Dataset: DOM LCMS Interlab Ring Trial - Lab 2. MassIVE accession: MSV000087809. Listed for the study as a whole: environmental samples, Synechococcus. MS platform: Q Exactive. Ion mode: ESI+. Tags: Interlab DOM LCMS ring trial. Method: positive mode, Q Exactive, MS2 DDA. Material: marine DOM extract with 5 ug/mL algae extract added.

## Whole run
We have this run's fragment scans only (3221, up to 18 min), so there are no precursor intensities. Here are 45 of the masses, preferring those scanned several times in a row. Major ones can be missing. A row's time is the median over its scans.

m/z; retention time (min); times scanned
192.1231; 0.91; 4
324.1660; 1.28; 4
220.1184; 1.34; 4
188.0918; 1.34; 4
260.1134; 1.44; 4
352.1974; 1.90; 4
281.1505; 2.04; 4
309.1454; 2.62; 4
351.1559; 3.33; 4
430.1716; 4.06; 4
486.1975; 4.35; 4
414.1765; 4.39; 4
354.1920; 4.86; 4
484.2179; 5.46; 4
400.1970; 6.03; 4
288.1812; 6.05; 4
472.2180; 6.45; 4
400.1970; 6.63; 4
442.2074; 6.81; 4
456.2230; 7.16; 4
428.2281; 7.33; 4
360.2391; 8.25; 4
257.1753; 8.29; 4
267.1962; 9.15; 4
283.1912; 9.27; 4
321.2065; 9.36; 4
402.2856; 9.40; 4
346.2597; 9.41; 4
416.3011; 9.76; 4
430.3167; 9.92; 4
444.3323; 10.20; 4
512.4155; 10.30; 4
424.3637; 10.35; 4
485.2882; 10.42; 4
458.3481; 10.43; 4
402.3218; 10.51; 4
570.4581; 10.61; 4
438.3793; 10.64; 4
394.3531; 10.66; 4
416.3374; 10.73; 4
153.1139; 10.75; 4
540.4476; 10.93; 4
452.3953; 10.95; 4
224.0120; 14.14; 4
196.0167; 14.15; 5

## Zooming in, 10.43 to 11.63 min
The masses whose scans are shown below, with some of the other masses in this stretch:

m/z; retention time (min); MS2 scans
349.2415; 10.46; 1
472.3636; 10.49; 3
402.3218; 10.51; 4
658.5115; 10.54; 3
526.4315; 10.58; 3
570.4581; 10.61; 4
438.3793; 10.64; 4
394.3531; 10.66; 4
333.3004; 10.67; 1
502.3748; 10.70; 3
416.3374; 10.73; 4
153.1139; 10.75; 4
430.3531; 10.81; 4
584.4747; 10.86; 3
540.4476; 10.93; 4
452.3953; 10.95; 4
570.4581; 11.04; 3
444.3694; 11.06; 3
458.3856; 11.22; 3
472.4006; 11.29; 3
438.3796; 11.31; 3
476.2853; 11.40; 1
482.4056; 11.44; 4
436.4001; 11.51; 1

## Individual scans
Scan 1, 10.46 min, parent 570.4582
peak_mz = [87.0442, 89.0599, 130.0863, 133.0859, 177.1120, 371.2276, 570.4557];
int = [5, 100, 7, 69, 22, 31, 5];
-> Likely formula C29H60O9 ([M+NH4]+, ion C29H64NO9+). Confidence 0.96. Likely class: Organooxygen compounds.
Chance of each structure for C29H60O9 [M+NH4]+: CCCCCCCCCCCC(C)OCCOCCOCCOCCOCCOCCOCCOCCO: 26% | CCCCCCCCCCCCCOCCOCCOCCOCCOCCOCCOCCOCCO: 14% | CCCCCCCCCCC(CC)OCCOCCOCCOCCOCCOCCOCCOCCO (in silico): 4% | CCCCCCC(CCCCCC)OCCOCCOCCOCCOCCOCCOCCOCCO (in silico): 3% | not listed: 53%
Assigned peaks: 87.0442 = C4H7O2+ | 89.0599 = C4H9O2+ | 133.0859 = C6H13O3+ | 177.1120 = C8H17O4+ | 371.2276 = C16H35O9+ | 570.4557 = precursor

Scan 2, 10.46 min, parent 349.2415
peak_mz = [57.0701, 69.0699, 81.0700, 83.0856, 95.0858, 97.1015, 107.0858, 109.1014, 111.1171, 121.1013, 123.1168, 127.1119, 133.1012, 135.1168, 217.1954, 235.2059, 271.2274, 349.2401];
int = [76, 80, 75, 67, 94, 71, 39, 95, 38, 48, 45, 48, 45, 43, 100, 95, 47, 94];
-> Formula C18H36O4S ([M+H]+), rings plus double bonds: 1. No structure assigned.
Assigned peaks: 57.0701 = C4H9+ | 69.0699 = C5H9+ | 81.0700 = C6H9+ | 83.0856 = C6H11+ | 95.0858 = C7H11+ | 97.1015 = C7H13+ | 107.0858 = C8H11+ | 109.1014 = C8H13+ | 111.1171 = C8H15+ | 121.1013 = C9H13+ | 123.1168 = C9H15+ | 127.1119 = C8H15O+ | 133.1012 = C10H13+ | 135.1168 = C10H15+ | 217.1954 = C16H25+ | 235.2059 = C16H27O+ | 271.2274 = C16H31O3+ loss of C2H6OS | 349.2401 = precursor

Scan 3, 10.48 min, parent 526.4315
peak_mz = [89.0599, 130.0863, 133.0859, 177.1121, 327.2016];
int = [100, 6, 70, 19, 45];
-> Likely formula C27H56O8 ([M+NH4]+, ion C27H60NO8+). Confidence 0.99. Likely class: Organooxygen compounds.
Chance of each structure for C27H56O8 [M+NH4]+: CCCCCCCCCCCCCOCCOCCOCCOCCOCCOCCOCCO: 19% | CCCCCCCCCCCC(C)OCCOCCOCCOCCOCCOCCOCCO (in silico): 10% | not listed: 71%
Assigned peaks: 327.2016 = C14H31O8+

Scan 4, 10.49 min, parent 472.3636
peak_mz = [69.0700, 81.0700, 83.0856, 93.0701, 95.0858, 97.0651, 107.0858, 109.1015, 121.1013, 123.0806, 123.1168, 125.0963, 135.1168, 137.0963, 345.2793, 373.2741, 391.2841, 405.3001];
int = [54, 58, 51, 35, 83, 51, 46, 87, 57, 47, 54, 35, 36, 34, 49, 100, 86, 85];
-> Likely formula C26H46O6 ([M+NH4]+, ion C26H50NO6+). Confidence 0.99.
Assigned peaks: 69.0700 = C5H9+ | 81.0700 = C6H9+ | 83.0856 = C6H11+ | 93.0701 = C7H9+ | 95.0858 = C7H11+ | 97.0651 = C6H9O+ | 107.0858 = C8H11+ | 109.1015 = C8H13+ | 121.1013 = C9H13+ | 123.1168 = C9H15+ | 125.0963 = C8H13O+ | 135.1168 = C10H15+ | 137.0963 = C9H13O+ | 345.2793 = C23H37O2+ | 373.2741 = C24H37O3+ | 391.2841 = C24H39O4+ | 405.3001 = C25H41O4+

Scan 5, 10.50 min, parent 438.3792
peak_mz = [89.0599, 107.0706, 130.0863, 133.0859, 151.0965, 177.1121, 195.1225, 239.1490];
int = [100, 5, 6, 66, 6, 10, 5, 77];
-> Likely formula C23H48O6 ([M+NH4]+, ion C23H52NO6+). Confidence 0.96. Likely class: Organooxygen compounds.
Chance of each structure for C23H48O6 [M+NH4]+: 2-[2-[2-[2-(2-tridecoxyethoxy)ethoxy]ethoxy]ethoxy]ethanol, CCCCCCCCCCCCCOCCOCCOCCOCCOCCO: 22% | CCCCCCCCCCCC(C)OCCOCCOCCOCCOCCO (in silico): 5% | not listed: 73%
Assigned peaks: 107.0706 = C4H11O3+ | 151.0965 = C6H15O4+ | 195.1225 = C8H19O5+ | 239.1490 = C10H23O6+

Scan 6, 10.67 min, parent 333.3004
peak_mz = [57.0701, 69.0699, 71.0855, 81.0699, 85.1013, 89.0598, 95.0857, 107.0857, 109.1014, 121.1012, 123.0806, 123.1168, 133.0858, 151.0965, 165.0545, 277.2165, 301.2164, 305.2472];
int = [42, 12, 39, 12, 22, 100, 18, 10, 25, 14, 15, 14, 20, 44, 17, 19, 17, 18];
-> Likely formula C19H40O4 ([M+H]+, ion C19H41O4+). Confidence 0.93.
Chance of each structure for C19H40O4 [M+H]+: 2-[2-(2-tridecoxyethoxy)ethoxy]ethanol, CCCCCCCCCCCCCOCCOCCOCCO: 26% | not listed: 74%
Assigned peaks: 57.0701 = C4H9+ | 69.0699 = C5H9+ | 71.0855 = C5H11+ | 81.0699 = C6H9+ | 85.1013 = C6H13+ | 95.0857 = C7H11+ | 107.0857 = C8H11+ | 109.1014 = C8H13+ | 121.1012 = C9H13+ | 123.1168 = C9H15+ | 151.0965 = C6H15O4+

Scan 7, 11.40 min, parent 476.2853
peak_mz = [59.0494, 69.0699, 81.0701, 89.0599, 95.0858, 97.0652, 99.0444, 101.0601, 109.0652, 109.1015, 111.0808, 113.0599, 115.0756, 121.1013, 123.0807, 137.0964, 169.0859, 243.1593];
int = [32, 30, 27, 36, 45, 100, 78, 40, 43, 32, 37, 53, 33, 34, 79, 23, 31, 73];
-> Best ion formula, uncertain: C23H42NO9+. Confidence 0.55.
Assigned peaks: 59.0494 = C3H7O+ | 69.0699 = C5H9+ | 81.0701 = C6H9+ | 89.0599 = C4H9O2+ | 95.0858 = C7H11+ | 97.0652 = C6H9O+ | 99.0444 = C5H7O2+ | 101.0601 = C5H9O2+ | 109.0652 = C7H9O+ | 109.1015 = C8H13+ | 111.0808 = C7H11O+ | 113.0599 = C6H9O2+ | 115.0756 = C6H11O2+ | 121.1013 = C9H13+ | 137.0964 = C9H13O+ | 169.0859 = C9H13O3+ | 243.1593 = C13H23O4+

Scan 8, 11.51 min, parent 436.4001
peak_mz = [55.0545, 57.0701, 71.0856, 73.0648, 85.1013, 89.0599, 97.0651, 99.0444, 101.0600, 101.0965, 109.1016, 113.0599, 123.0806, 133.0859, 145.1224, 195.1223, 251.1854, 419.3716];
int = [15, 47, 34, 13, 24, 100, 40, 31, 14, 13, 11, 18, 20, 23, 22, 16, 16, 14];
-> Tentatively 1-[2-[2-[2-(2-butoxyethoxy)ethoxy]ethoxy]ethoxy]dodecane, CCCCCCCCCCCCOCCOCCOCCOCCOCCCC or a related isomer (C24H50O5, [M+NH4]+). Confidence 0.50.
Chance of each structure for C24H50O5 [M+NH4]+: 1-[2-[2-[2-(2-butoxyethoxy)ethoxy]ethoxy]ethoxy]dodecane, CCCCCCCCCCCCOCCOCCOCCOCCOCCCC: 29% | not listed: 71%
Assigned peaks: 55.0545 = C4H7+ | 57.0701 = C4H9+ | 71.0856 = C5H11+ | 73.0648 = C4H9O+ | 85.1013 = C6H13+ | 97.0651 = C6H9O+ | 99.0444 = C5H7O2+ | 101.0600 = C5H9O2+ | 101.0965 = C6H13O+ | 109.1016 = C8H13+ | 113.0599 = C6H9O2+ | 145.1224 = C8H17O2+ | 195.1223 = C8H19O5+ | 251.1854 = C12H27O5+

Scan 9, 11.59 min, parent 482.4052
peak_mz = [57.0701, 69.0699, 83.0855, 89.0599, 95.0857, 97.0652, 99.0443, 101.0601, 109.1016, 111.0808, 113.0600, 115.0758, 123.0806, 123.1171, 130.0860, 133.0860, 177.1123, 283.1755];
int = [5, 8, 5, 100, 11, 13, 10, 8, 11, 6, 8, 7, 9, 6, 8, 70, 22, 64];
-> Likely formula C25H52O7 ([M+NH4]+, ion C25H56NO7+). Confidence 0.83.
Chance of each structure for C25H52O7 [M+NH4]+: CCCCCCCCCCCCCOCCOCCOCCOCCOCCOCCO: 13% | CCCCCCCCCCCC(C)OCCOCCOCCOCCOCCOCCO (in silico): 7% | not listed: 80%
Assigned peaks: 57.0701 = C4H9+ | 69.0699 = C5H9+ | 83.0855 = C6H11+ | 95.0857 = C7H11+ | 97.0652 = C6H9O+ | 99.0443 = C5H7O2+ | 101.0601 = C5H9O2+ | 109.1016 = C8H13+ | 111.0808 = C7H11O+ | 113.0600 = C6H9O2+ | 115.0758 = C6H11O2+ | 123.1171 = C9H15+ | 283.1755 = C12H27O7+

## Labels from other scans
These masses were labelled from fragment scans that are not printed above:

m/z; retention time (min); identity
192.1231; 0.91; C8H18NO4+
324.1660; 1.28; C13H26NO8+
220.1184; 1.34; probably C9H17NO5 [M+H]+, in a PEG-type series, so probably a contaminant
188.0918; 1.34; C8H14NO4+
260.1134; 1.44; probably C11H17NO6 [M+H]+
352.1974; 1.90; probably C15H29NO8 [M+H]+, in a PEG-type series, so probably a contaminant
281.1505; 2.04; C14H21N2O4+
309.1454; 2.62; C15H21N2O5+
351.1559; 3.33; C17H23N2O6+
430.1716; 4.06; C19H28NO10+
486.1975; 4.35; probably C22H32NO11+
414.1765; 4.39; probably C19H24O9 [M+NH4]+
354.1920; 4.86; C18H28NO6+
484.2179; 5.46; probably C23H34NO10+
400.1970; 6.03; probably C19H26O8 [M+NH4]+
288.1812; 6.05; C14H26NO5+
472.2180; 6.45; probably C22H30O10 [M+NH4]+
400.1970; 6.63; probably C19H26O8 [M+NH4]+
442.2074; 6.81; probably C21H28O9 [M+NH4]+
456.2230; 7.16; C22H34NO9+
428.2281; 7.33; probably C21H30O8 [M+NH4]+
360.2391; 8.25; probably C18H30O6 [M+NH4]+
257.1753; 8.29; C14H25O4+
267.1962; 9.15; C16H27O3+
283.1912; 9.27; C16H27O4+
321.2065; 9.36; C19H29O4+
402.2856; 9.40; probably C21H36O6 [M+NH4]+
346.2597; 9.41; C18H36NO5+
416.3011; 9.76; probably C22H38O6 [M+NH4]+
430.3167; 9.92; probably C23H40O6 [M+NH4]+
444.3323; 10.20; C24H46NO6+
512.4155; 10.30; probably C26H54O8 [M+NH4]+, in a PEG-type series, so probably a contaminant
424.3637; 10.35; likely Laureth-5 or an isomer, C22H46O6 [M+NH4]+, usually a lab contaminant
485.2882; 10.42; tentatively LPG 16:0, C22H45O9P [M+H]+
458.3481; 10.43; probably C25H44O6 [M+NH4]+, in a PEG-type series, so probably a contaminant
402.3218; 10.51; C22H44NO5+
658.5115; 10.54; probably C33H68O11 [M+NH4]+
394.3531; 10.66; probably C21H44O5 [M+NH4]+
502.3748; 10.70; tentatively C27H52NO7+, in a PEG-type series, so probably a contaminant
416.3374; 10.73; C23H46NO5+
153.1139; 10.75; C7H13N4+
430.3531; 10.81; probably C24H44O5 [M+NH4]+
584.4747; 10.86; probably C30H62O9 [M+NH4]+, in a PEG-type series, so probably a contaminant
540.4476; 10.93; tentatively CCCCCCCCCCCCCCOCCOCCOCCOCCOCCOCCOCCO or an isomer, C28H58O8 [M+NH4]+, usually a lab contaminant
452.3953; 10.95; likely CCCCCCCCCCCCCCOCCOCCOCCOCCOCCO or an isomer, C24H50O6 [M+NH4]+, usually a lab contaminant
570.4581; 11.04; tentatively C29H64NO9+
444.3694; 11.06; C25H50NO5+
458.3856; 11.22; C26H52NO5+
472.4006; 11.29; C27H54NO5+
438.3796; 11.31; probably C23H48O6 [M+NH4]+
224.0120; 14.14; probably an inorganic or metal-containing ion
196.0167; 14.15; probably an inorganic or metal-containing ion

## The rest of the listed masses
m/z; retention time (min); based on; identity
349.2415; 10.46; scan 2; probably C18H36O4S [M+H]+
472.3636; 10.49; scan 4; probably C26H46O6 [M+NH4]+
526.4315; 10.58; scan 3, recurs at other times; probably C27H56O8 [M+NH4]+ (perhaps background, or a peak's tail)
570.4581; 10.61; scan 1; probably C29H60O9 [M+NH4]+
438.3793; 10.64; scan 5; probably C23H48O6 [M+NH4]+
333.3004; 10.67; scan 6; probably C19H40O4 [M+H]+
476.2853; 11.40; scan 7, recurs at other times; tentatively C23H42NO9+ (perhaps background, or a peak's tail)
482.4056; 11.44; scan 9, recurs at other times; probably C25H52O7 [M+NH4]+ (perhaps background, or a peak's tail)
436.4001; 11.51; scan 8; tentatively 1-[2-[2-[2-(2-butoxyethoxy)ethoxy]ethoxy]ethoxy]dodecane or an isomer, C24H50O5 [M+NH4]+, usually a lab contaminant